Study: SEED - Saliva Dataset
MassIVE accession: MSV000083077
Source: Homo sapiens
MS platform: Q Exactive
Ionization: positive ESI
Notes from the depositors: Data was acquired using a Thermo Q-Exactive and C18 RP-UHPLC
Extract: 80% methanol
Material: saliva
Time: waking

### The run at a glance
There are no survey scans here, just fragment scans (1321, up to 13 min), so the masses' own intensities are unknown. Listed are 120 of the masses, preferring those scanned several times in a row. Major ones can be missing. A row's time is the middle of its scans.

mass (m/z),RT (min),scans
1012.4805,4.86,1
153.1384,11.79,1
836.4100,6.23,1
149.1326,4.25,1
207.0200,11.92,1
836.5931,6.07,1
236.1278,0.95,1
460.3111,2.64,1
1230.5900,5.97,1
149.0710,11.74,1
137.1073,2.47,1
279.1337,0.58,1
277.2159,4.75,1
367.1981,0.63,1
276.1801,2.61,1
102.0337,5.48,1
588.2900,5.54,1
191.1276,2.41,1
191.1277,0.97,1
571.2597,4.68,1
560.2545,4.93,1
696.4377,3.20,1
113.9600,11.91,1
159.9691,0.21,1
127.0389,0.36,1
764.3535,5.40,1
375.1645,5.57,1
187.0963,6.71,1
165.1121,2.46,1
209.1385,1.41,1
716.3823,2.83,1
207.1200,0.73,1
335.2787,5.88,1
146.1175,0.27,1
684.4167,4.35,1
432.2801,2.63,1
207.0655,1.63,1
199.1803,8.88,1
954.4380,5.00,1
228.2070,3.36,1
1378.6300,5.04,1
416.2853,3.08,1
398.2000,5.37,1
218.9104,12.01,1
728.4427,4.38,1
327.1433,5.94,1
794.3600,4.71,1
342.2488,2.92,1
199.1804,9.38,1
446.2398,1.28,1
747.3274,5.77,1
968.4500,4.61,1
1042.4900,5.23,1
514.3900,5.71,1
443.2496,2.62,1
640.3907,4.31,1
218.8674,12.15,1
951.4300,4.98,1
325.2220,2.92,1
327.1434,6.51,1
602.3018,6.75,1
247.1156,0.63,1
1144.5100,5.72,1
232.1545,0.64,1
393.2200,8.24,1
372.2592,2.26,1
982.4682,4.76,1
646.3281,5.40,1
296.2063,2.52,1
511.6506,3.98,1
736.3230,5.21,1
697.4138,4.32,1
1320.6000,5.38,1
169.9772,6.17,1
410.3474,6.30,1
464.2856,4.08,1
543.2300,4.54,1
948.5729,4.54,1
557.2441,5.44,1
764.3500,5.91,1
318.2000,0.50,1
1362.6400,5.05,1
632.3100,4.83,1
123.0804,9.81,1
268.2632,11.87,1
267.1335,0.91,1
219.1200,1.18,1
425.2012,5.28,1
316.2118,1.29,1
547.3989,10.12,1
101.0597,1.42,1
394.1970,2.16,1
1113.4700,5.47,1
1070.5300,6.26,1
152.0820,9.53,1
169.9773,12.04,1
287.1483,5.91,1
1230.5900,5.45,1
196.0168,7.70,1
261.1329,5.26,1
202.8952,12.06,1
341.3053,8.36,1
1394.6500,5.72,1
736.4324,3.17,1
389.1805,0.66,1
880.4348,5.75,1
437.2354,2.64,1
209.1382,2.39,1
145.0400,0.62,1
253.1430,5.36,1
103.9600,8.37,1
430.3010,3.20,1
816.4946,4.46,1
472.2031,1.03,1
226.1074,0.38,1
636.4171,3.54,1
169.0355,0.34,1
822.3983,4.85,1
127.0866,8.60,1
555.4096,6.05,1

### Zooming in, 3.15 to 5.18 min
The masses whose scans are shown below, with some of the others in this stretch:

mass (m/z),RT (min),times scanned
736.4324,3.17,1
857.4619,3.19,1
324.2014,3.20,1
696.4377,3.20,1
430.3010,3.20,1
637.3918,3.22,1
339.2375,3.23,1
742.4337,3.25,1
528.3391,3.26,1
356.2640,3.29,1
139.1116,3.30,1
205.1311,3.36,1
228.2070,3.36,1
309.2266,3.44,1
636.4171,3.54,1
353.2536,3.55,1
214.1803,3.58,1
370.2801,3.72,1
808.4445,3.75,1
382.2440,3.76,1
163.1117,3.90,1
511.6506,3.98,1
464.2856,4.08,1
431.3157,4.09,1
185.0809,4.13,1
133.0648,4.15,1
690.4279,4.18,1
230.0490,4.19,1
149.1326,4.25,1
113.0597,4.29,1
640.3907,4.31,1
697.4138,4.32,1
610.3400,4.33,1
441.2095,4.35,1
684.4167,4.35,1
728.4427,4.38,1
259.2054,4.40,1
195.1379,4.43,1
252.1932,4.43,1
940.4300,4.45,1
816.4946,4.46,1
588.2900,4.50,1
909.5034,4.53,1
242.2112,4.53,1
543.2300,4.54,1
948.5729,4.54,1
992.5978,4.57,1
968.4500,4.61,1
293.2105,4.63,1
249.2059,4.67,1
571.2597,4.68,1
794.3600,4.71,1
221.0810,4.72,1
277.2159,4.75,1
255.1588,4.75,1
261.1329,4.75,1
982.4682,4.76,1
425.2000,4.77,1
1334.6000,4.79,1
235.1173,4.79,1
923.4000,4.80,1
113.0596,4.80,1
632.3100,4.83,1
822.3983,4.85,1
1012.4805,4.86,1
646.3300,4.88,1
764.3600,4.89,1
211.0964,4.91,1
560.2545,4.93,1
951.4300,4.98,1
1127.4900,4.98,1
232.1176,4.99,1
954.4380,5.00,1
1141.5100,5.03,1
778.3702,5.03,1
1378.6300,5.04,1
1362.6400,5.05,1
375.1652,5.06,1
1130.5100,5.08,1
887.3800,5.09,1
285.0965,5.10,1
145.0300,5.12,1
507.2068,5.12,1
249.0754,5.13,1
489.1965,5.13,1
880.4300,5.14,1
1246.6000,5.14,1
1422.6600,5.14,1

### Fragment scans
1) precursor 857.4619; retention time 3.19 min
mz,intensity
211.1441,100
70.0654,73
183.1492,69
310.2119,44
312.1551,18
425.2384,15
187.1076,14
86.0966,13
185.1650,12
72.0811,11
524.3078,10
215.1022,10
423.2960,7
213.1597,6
Ion C38H65N8O14+, likely [M+H]+ of C38H64N8O14; structure open. Confidence 0.99.
Fragment ions:
- 312.1551 C14H22N3O5+
- 310.2119 C16H28N3O3+
- 215.1022 C9H15N2O4+
- 213.1597 C11H21N2O2+
- 211.1441 C11H19N2O2+
- 187.1076 C8H15N2O3+
- 185.1650 C10H21N2O+
- 183.1492 C10H19N2O+
- 86.0966 C5H12N+
- 72.0811 C4H10N+
- 70.0654 C4H8N+

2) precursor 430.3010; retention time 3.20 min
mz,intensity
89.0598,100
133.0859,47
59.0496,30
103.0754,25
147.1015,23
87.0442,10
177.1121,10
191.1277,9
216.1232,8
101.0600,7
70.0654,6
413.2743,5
Ion C19H44NO9+, likely [M+NH4]+ of C19H40O9; structure open. Confidence 0.96. Class: Organooxygen compounds.
Fragment ions:
- 413.2743 C19H41O9+
- 216.1232 C10H18NO4+
- 191.1277 C9H19O4+
- 177.1121 C8H17O4+
- 147.1015 C7H15O3+
- 133.0859 C6H13O3+
- 103.0754 C5H11O2+
- 101.0600 C5H9O2+
- 89.0598 C4H9O2+
- 87.0442 C4H7O2+
- 59.0496 C3H7O+

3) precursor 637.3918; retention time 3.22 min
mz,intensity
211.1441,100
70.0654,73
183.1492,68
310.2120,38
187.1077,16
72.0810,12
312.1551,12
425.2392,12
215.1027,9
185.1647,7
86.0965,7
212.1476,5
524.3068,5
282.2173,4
Ion C31H53N6O8+, likely [M+H]+ of C31H52N6O8; structure open. Confidence 0.99.
Fragment ions:
- 524.3068 C25H42N5O7+
- 425.2392 C20H33N4O6+
- 312.1551 C14H22N3O5+
- 310.2120 C16H28N3O3+
- 282.2173 C15H28N3O2+
- 215.1027 C9H15N2O4+
- 211.1441 C11H19N2O2+
- 187.1077 C8H15N2O3+
- 185.1647 C10H21N2O+
- 183.1492 C10H19N2O+
- 86.0965 C5H12N+
- 72.0810 C4H10N+
- 70.0654 C4H8N+

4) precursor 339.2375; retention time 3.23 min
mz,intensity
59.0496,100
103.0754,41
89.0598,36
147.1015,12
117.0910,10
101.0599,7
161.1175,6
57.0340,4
Ion C16H35O7+, likely [M+H]+ of C16H34O7; structure open. Confidence 0.98. Class: Organooxygen compounds.
Fragment ions:
- 161.1175 C8H17O3+
- 147.1015 C7H15O3+
- 117.0910 C6H13O2+
- 103.0754 C5H11O2+
- 101.0599 C5H9O2+
- 89.0598 C4H9O2+
- 59.0496 C3H7O+
- 57.0340 C3H5O+

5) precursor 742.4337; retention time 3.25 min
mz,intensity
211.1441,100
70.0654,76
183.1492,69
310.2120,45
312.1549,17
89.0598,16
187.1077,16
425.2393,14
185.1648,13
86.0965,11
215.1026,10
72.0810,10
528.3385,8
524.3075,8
Ion C34H60N7O11+, likely [M+H]+ of C34H59N7O11; structure open. Confidence 1.00. Class: Carboxylic acids and derivatives.
Fragment ions:
- 312.1549 C14H22N3O5+
- 310.2120 C16H28N3O3+
- 215.1026 C9H15N2O4+
- 211.1441 C11H19N2O2+
- 187.1077 C8H15N2O3+
- 185.1648 C10H21N2O+
- 183.1492 C10H19N2O+
- 89.0598 C4H9O2+
- 86.0965 C5H12N+
- 72.0810 C4H10N+
- 70.0654 C4H8N+

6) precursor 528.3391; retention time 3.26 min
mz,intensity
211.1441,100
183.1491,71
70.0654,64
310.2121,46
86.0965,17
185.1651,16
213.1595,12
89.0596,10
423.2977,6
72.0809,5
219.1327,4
Ion C25H46N5O7+, likely [M+H]+ of C25H45N5O7; structure open. Confidence 1.00. Class: Polypeptides.
Fragment ions:
- 423.2977 C22H39N4O4+
- 310.2121 C16H28N3O3+
- 213.1595 C11H21N2O2+
- 211.1441 C11H19N2O2+
- 185.1651 C10H21N2O+
- 183.1491 C10H19N2O+
- 86.0965 C5H12N+
- 72.0809 C4H10N+
- 70.0654 C4H8N+

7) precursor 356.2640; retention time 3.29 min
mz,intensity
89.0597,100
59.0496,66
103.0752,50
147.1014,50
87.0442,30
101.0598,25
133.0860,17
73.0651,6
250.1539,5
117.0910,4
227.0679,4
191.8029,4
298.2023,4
Elutes with scan 4, and together they fit one molecule, C16H34O7, as [M+H]+ there and [M+NH4]+ here. That would make the ion C16H38NO7+.
Fragment ions:
- 147.1014 C7H15O3+
- 133.0860 C6H13O3+
- 117.0910 C6H13O2+
- 103.0752 C5H11O2+
- 101.0598 C5H9O2+
- 89.0597 C4H9O2+
- 87.0442 C4H7O2+
- 73.0651 C4H9O+
- 59.0496 C3H7O+

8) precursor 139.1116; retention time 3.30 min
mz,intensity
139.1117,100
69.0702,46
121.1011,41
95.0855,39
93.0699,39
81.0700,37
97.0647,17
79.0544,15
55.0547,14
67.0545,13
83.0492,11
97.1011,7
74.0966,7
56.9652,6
Ion formula C9H15O+; adduct and structure open. Confidence 1.00.
Fragment ions:
- 139.1117 C9H15O+ (precursor)
- 121.1011 C9H13+
- 97.1011 C7H13+
- 97.0647 C6H9O+
- 95.0855 C7H11+
- 93.0699 C7H9+
- 83.0492 C5H7O+
- 81.0700 C6H9+
- 79.0544 C6H7+
- 69.0702 C5H9+
- 67.0545 C5H7+
- 55.0547 C4H7+

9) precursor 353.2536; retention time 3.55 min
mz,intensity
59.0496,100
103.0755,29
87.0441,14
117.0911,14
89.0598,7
Ion C17H37O7+, likely [M+H]+ of C17H36O7; structure open. Confidence 0.97. Class: Organooxygen compounds.
Ranked candidates for C17H36O7 [M+H]+:
- CC(O)COC(C)COC(C)COC(C)COC(C)COCCO (in silico), p=6%
- CC(CO)OCC(C)OCC(C)OCC(C)OCC(C)OCCO (in silico), p=5%
- something else, p=89%
Fragment ions:
- 117.0911 C6H13O2+
- 103.0755 C5H11O2+
- 89.0598 C4H9O2+
- 87.0441 C4H7O2+
- 59.0496 C3H7O+

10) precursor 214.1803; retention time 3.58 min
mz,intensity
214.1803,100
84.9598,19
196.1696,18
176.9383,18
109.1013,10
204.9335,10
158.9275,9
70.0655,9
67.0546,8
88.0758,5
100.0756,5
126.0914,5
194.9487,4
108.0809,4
Ion C12H24NO2+, likely [M+H]+ of C12H23NO2; structure open. A better scan would help confirm this. Confidence 0.87.
Fragment ions:
- 214.1803 C12H24NO2+ (precursor)
- 196.1696 C12H22NO+
- 126.0914 C7H12NO+
- 109.1013 C8H13+
- 108.0809 C7H10N+
- 100.0756 C5H10NO+
- 88.0758 C4H10NO+
- 70.0655 C4H8N+
- 67.0546 C5H7+

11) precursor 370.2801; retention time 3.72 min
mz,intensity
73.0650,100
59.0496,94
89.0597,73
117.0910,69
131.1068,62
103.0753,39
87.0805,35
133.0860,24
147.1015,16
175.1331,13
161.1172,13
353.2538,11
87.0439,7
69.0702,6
Ion C17H40NO7+, likely [M+NH4]+ of C17H36O7; structure open. Confidence 0.99. Class: Organooxygen compounds.
Ranked candidates for C17H36O7 [M+NH4]+:
- CCCOCCOCCOCCOCCOCCOCCOCC, p=13%
- something else, p=87%
Fragment ions:
- 353.2538 C17H37O7+
- 175.1331 C9H19O3+
- 161.1172 C8H17O3+
- 147.1015 C7H15O3+
- 133.0860 C6H13O3+
- 131.1068 C7H15O2+
- 117.0910 C6H13O2+
- 103.0753 C5H11O2+
- 89.0597 C4H9O2+
- 87.0805 C5H11O+
- 87.0439 C4H7O2+
- 73.0650 C4H9O+
- 69.0702 C5H9+
- 59.0496 C3H7O+

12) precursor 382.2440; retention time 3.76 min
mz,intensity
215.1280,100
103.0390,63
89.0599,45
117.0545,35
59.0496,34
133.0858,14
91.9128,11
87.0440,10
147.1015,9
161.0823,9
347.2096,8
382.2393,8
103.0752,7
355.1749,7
Small ions: 161.0823 C8H9N4+, 147.1015 C7H15O3+, 133.0858 C6H13O3+, 117.0545 C5H9O3+, 103.0752 C5H11O2+, 103.0390 C4H7O3+, 89.0599 C4H9O2+, 87.0440 C4H7O2+, 59.0496 C3H7O+. Possible markers: 89.0599 (polyethylene glycol unit). Ranked ion formulas (unconfirmed): C18H32N5O4+ 0.29. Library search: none.

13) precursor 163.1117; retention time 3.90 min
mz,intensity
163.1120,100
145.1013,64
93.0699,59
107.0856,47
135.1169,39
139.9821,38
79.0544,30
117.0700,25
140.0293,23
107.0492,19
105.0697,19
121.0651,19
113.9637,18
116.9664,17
Ion formula C11H15O+; adduct and structure open. Confidence 1.00.
Fragment ions:
- 163.1120 C11H15O+ (precursor)
- 145.1013 C11H13+
- 135.1169 C10H15+
- 121.0651 C8H9O+
- 117.0700 C9H9+
- 107.0856 C8H11+
- 107.0492 C7H7O+
- 105.0697 C8H9+
- 93.0699 C7H9+
- 79.0544 C6H7+

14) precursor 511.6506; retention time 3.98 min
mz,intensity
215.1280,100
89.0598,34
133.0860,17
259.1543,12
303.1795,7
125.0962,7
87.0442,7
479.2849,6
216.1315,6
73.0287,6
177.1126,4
Small ions: 133.0860 C6H13O3+, 125.0962 C8H13O+, 89.0598 C4H9O2+, 87.0442 C4H7O2+, 73.0287 C3H5O2+. Possible markers: 133.0860 (polyethylene glycol unit), 89.0598 (polyethylene glycol unit). No formula scored well. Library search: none.

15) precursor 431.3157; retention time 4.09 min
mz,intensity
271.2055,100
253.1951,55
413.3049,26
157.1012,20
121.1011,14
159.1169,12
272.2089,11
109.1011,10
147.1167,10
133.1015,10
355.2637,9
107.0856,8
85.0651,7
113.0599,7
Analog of diosgenin (CC1CCC2(OC1)OC1CC3C4CC=C5CC(O)CCC5(C)C4CCC3(C)C1C2C); mass difference +15.9949, +O. Ion C27H43O4+, neutral C27H42O4. Likely change: an extra oxygen (hydroxylated or oxidized form). The scaffold is a hypothesis.
Fragment ions:
- 271.2055 C19H27O+
- 253.1951 C19H25+
- 159.1169 C12H15+
- 157.1012 C12H13+
- 147.1167 C11H15+
- 133.1015 C10H13+
- 121.1011 C9H13+
- 109.1011 C8H13+
- 107.0856 C8H11+

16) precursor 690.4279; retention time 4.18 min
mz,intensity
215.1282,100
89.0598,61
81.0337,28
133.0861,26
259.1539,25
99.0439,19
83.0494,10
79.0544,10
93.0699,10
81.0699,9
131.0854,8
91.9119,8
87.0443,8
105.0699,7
Small ions: 133.0861 C6H13O3+, 131.0854 C10H11+, 105.0699 C8H9+, 99.0439 C5H7O2+, 93.0699 C7H9+, 89.0598 C4H9O2+, 87.0443 C4H7O2+, 83.0494 C5H7O+, 81.0699 C6H9+, 81.0337 C5H5O+, 79.0544 C6H7+. Possible markers: 133.0861 (polyethylene glycol unit), 89.0598 (polyethylene glycol unit). Ranked ion formulas (unconfirmed): C31H64NO15+ 0.33. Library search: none.

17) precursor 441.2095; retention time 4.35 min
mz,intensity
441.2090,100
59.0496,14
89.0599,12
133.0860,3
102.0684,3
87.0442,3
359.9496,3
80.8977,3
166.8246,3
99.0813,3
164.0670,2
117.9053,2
Likely (AA-BD)2 linear, O=C(O)CCCCC(=O)OCCCCOC(=O)CCCCC(=O)OCCCCO (C20H34O9, [M+Na]+). Another ion of the same compound would help confirm this. Confidence 0.75.
Fragment ions:
- 441.2090 C20H34NaO9+ (precursor)
- 133.0860 C6H13O3+
- 99.0813 C6H11O+
- 89.0599 C4H9O2+
- 87.0442 C4H7O2+
- 59.0496 C3H7O+

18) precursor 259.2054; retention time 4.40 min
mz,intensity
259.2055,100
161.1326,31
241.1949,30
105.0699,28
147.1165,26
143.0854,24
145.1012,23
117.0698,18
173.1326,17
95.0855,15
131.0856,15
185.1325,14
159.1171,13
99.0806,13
Ion formula C18H27O+; adduct and structure open. Confidence 1.00. Class: Fatty Acyls.
Fragment ions:
- 259.2055 C18H27O+ (precursor)
- 241.1949 C18H25+
- 185.1325 C14H17+
- 173.1326 C13H17+
- 161.1326 C12H17+
- 159.1171 C12H15+
- 147.1165 C11H15+
- 145.1012 C11H13+
- 143.0854 C11H11+
- 131.0856 C10H11+
- 117.0698 C9H9+
- 105.0699 C8H9+
- 99.0806 C6H11O+
- 95.0855 C7H11+

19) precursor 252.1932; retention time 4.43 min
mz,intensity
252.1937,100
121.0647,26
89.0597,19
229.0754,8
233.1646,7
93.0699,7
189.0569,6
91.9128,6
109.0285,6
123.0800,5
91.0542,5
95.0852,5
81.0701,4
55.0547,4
Ion formula C13H27NNaO2+; adduct and structure open. Another ion of the same compound would help confirm this.

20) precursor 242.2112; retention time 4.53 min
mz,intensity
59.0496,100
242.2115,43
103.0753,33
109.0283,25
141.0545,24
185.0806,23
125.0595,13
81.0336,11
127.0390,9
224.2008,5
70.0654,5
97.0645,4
Ion formula C14H28NO2+; adduct and structure open. Confidence 0.97.
Fragment ions:
- 242.2115 C14H28NO2+ (precursor)
- 224.2008 C14H26NO+
- 125.0595 C7H9O2+
- 103.0753 C5H11O2+
- 97.0645 C6H9O+
- 81.0336 C5H5O+
- 70.0654 C4H8N+
- 59.0496 C3H7O+

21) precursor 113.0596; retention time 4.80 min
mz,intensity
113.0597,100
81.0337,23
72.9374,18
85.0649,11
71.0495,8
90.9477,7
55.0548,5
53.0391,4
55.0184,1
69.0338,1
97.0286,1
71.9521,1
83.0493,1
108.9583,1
Ion C6H9O2+, likely [M+H]+ of C6H8O2; structure open. Confidence 0.97.
Ranked candidates for C6H8O2 [M+H]+:
- 2-(Methoxymethyl)furan, COCc1ccco1, p=8%
- 4-methoxy-4H-pyran, COC1C=COC=C1, p=4%
- 3-methoxy-2-methylfuran, COc1ccoc1C, p=3%
- something else, p=85%
Fragment ions:
- 113.0597 C6H9O2+ (precursor)
- 97.0286 C5H5O2+
- 85.0649 C5H9O+
- 83.0493 C5H7O+
- 81.0337 C5H5O+
- 71.0495 C4H7O+
- 69.0338 C4H5O+
- 55.0548 C4H7+
- 55.0184 C3H3O+
- 53.0391 C4H5+

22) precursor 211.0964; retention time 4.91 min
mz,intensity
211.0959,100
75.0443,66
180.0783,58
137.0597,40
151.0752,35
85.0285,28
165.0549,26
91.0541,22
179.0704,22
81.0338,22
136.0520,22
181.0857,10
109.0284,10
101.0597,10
Ion formula C11H15O4+; adduct and structure open. Confidence 1.00.
Fragment ions:
- 211.0959 C11H15O4+ (precursor)
- 181.0857 C10H13O3+
- 180.0783 C10H12O3+•
- 179.0704 C10H11O3+
- 165.0549 C9H9O3+
- 151.0752 C9H11O2+
- 137.0597 C8H9O2+
- 136.0520 C8H8O2+•
- 109.0284 C6H5O2+
- 101.0597 C5H9O2+
- 91.0541 C7H7+
- 85.0285 C4H5O2+
- 81.0338 C5H5O+
- 75.0443 C3H7O2+

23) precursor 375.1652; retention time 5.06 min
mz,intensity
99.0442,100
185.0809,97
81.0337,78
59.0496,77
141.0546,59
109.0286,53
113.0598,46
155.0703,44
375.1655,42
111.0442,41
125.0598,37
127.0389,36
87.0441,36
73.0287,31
Best ion formula, uncertain: C17H27O9+. Confidence 0.90.
Fragment ions:
- 375.1655 C17H27O9+ (precursor)
- 185.0809 C9H13O4+
- 155.0703 C8H11O3+
- 141.0546 C7H9O3+
- 127.0389 C6H7O3+
- 125.0598 C7H9O2+
- 113.0598 C6H9O2+
- 111.0442 C6H7O2+
- 109.0286 C6H5O2+
- 99.0442 C5H7O2+
- 87.0441 C4H7O2+
- 81.0337 C5H5O+
- 73.0287 C3H5O2+
- 59.0496 C3H7O+

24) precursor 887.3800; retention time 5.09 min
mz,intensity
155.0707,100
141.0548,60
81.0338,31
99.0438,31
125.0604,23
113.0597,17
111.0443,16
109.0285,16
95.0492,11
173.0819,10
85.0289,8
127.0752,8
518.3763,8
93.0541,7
Small ions: 155.0707 C8H11O3+, 141.0548 C7H9O3+, 127.0752 C7H11O2+, 125.0604 C7H9O2+, 113.0597 C6H9O2+, 111.0443 C6H7O2+, 109.0285 C6H5O2+, 95.0492 C6H7O+, 93.0541 C3H9O3+, 85.0289 C4H5O2+, 81.0338 C5H5O+. No formula scored well. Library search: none.

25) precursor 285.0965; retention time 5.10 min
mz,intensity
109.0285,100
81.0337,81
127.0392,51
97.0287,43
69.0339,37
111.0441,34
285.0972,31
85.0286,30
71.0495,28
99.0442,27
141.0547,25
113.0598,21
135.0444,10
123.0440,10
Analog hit: 4,6-O-Benzylidene-D-glucopyranose | OC1OC2COC(c3ccccc3)OC2C(O)C1O | [M+H-H2O]+ | delta +34.0055 | +H2O2. That gives C13H17O7+. The link is tentative.
Fragment ions:
- 285.0972 C13H17O7+ (precursor)
- 141.0547 C7H9O3+
- 127.0392 C6H7O3+
- 113.0598 C6H9O2+
- 109.0285 C6H5O2+
- 99.0442 C5H7O2+
- 97.0287 C5H5O2+
- 85.0286 C4H5O2+
- 81.0337 C5H5O+
- 71.0495 C4H7O+
- 69.0339 C4H5O+

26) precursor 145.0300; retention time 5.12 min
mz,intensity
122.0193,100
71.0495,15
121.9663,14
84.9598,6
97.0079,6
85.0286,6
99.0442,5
Small ions: 99.0442 C5H7O2+, 85.0286 C4H5O2+, 71.0495 C4H7O+. No formula scored well. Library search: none.

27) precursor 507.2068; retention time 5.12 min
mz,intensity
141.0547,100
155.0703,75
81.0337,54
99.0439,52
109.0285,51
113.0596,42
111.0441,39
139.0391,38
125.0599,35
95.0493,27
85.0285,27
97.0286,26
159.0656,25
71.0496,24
Ion formula C22H35O13+; adduct and structure open. Confidence 0.94.
Fragment ions:
- 159.0656 C7H11O4+
- 155.0703 C8H11O3+
- 141.0547 C7H9O3+
- 139.0391 C7H7O3+
- 125.0599 C7H9O2+
- 113.0596 C6H9O2+
- 111.0441 C6H7O2+
- 109.0285 C6H5O2+
- 99.0439 C5H7O2+
- 97.0286 C5H5O2+
- 95.0493 C6H7O+
- 85.0285 C4H5O2+
- 81.0337 C5H5O+
- 71.0496 C4H7O+

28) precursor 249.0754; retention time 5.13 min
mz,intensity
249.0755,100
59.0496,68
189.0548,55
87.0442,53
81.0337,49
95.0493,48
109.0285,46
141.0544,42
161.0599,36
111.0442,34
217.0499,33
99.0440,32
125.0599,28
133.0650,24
Ion formula C13H13O5+; adduct and structure open. Confidence 0.93.
Fragment ions:
- 249.0755 C13H13O5+ (precursor)
- 217.0499 C12H9O4+
- 189.0548 C11H9O3+
- 161.0599 C10H9O2+
- 141.0544 C7H9O3+
- 133.0650 C9H9O+
- 125.0599 C7H9O2+
- 111.0442 C6H7O2+
- 109.0285 C6H5O2+
- 99.0440 C5H7O2+
- 95.0493 C6H7O+
- 87.0442 C4H7O2+
- 81.0337 C5H5O+
- 59.0496 C3H7O+

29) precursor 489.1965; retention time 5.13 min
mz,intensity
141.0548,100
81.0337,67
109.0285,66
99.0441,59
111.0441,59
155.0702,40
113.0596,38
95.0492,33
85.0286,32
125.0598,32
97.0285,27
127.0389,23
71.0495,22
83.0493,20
Best ion formula, uncertain: C22H33O12+. Confidence 0.81.
Fragment ions:
- 155.0702 C8H11O3+
- 141.0548 C7H9O3+
- 127.0389 C6H7O3+
- 125.0598 C7H9O2+
- 113.0596 C6H9O2+
- 111.0441 C6H7O2+
- 109.0285 C6H5O2+
- 99.0441 C5H7O2+
- 97.0285 C5H5O2+
- 95.0492 C6H7O+
- 85.0286 C4H5O2+
- 83.0493 C5H7O+
- 81.0337 C5H5O+
- 71.0495 C4H7O+

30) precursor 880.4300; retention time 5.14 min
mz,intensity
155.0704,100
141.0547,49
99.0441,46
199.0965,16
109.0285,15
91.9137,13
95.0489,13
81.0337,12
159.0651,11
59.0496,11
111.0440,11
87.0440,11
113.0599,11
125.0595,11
Small ions: 155.0704 C8H11O3+, 141.0547 C7H9O3+, 125.0595 C7H9O2+, 113.0599 C6H9O2+, 111.0440 C6H7O2+, 109.0285 C6H5O2+, 99.0441 C5H7O2+, 87.0440 C4H7O2+, 81.0337 C5H5O+, 59.0496 C3H7O+. No formula scored well. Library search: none.

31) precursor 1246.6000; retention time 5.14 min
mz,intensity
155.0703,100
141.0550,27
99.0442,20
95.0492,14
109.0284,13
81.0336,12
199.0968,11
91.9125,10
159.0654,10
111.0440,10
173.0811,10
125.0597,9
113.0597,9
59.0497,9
Small ions: 173.0811 C8H13O4+, 159.0654 C7H11O4+, 155.0703 C8H11O3+, 141.0550 C7H9O3+, 125.0597 C7H9O2+, 113.0597 C6H9O2+, 111.0440 C6H7O2+, 109.0284 C6H5O2+, 99.0442 C5H7O2+, 95.0492 C6H7O+, 81.0336 C5H5O+, 59.0497 C3H7O+. No formula scored well. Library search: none.

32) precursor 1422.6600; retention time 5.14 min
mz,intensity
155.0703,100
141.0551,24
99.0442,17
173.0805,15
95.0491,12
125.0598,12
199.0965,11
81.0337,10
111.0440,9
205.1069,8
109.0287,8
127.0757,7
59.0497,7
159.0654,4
Small ions: 155.0703 C8H11O3+, 141.0551 C7H9O3+, 127.0757 C7H11O2+, 125.0598 C7H9O2+, 111.0440 C6H7O2+, 109.0287 C6H5O2+, 99.0442 C5H7O2+, 95.0491 C6H7O+, 81.0337 C5H5O+, 59.0497 C3H7O+. No formula scored well. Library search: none.

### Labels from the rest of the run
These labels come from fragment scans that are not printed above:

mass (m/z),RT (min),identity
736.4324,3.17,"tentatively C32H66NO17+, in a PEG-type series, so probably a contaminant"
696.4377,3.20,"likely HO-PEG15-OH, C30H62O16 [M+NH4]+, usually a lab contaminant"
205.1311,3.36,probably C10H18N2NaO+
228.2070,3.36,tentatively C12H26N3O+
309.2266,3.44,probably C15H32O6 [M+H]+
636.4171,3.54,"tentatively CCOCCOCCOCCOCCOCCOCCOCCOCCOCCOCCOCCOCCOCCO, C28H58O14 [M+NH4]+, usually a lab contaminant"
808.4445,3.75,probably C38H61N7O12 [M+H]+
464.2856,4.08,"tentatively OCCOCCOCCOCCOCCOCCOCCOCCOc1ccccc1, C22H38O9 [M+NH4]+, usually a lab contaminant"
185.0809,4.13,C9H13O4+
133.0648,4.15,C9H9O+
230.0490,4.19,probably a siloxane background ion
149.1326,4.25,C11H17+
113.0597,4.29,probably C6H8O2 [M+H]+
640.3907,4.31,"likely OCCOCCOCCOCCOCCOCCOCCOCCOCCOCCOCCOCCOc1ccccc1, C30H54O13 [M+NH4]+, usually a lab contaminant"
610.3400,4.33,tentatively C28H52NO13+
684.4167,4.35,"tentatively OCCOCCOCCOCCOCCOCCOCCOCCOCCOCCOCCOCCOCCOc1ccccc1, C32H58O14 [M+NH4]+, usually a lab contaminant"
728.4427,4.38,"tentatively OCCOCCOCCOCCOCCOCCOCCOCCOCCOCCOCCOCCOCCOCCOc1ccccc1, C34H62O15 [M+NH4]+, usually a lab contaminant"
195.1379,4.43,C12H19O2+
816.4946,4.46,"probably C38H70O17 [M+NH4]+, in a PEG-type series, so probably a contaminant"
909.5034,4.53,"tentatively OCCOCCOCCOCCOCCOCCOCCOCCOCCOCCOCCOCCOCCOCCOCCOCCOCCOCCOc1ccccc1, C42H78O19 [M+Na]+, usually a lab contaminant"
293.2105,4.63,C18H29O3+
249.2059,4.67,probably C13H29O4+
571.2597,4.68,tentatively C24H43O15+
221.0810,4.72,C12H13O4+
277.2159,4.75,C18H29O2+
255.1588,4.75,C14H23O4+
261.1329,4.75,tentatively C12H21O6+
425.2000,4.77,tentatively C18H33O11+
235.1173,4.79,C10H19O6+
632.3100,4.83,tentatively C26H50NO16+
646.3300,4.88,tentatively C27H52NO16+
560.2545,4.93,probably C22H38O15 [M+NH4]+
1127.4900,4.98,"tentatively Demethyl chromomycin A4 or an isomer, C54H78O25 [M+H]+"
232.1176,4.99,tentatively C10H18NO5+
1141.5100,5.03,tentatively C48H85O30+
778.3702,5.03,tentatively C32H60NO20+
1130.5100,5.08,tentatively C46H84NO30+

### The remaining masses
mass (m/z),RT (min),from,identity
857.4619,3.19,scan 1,probably C38H64N8O14 [M+H]+
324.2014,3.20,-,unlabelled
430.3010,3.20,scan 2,probably C19H40O9 [M+NH4]+
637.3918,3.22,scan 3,probably C31H52N6O8 [M+H]+
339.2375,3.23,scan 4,probably C16H34O7 [M+H]+
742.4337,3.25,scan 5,probably C34H59N7O11 [M+H]+
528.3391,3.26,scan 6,probably C25H45N5O7 [M+H]+
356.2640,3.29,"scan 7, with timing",probably [M+NH4]+ of the molecule that gives 339.2375 (C16H34O7)
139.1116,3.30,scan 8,C9H15O+
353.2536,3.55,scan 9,probably C17H36O7 [M+H]+
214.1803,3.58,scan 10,probably C12H23NO2 [M+H]+
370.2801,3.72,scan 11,probably C17H36O7 [M+NH4]+
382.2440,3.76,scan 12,unlabelled
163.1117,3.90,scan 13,C11H15O+
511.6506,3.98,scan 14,unlabelled
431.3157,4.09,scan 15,C27H43O4+
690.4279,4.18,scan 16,unlabelled
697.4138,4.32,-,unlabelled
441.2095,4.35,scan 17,"likely (AA-BD)2 linear, C20H34O9 [M+Na]+, usually a lab contaminant"
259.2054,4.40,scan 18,C18H27O+
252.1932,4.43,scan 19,probably C13H27NNaO2+
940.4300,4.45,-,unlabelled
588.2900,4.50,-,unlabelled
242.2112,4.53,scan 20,C14H28NO2+
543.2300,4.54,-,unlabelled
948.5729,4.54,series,"probably a PEG-type polymer or detergent, one of a series 44.026 Da apart in neutral mass"
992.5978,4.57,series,"probably a PEG-type polymer or detergent, one of a series 44.026 Da apart in neutral mass"
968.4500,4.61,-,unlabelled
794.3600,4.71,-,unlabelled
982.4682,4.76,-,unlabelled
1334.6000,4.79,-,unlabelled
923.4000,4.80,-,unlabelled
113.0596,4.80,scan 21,probably C6H8O2 [M+H]+
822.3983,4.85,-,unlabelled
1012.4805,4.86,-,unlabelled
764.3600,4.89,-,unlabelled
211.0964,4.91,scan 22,C11H15O4+
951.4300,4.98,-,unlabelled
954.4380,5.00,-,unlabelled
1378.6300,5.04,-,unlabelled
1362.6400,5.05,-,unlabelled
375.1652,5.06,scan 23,tentatively C17H27O9+
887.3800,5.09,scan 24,unlabelled
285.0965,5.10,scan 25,C13H17O7+
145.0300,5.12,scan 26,unlabelled
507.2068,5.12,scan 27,C22H35O13+
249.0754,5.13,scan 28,C13H13O5+
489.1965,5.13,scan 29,tentatively C22H33O12+
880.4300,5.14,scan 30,unlabelled
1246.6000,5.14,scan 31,unlabelled
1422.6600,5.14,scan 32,unlabelled

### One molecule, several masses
- At 3.23 min, 2 masses probably come from one molecule, C16H34O7: 339.2375 [M+H]+ and 356.2640 [M+NH4]+.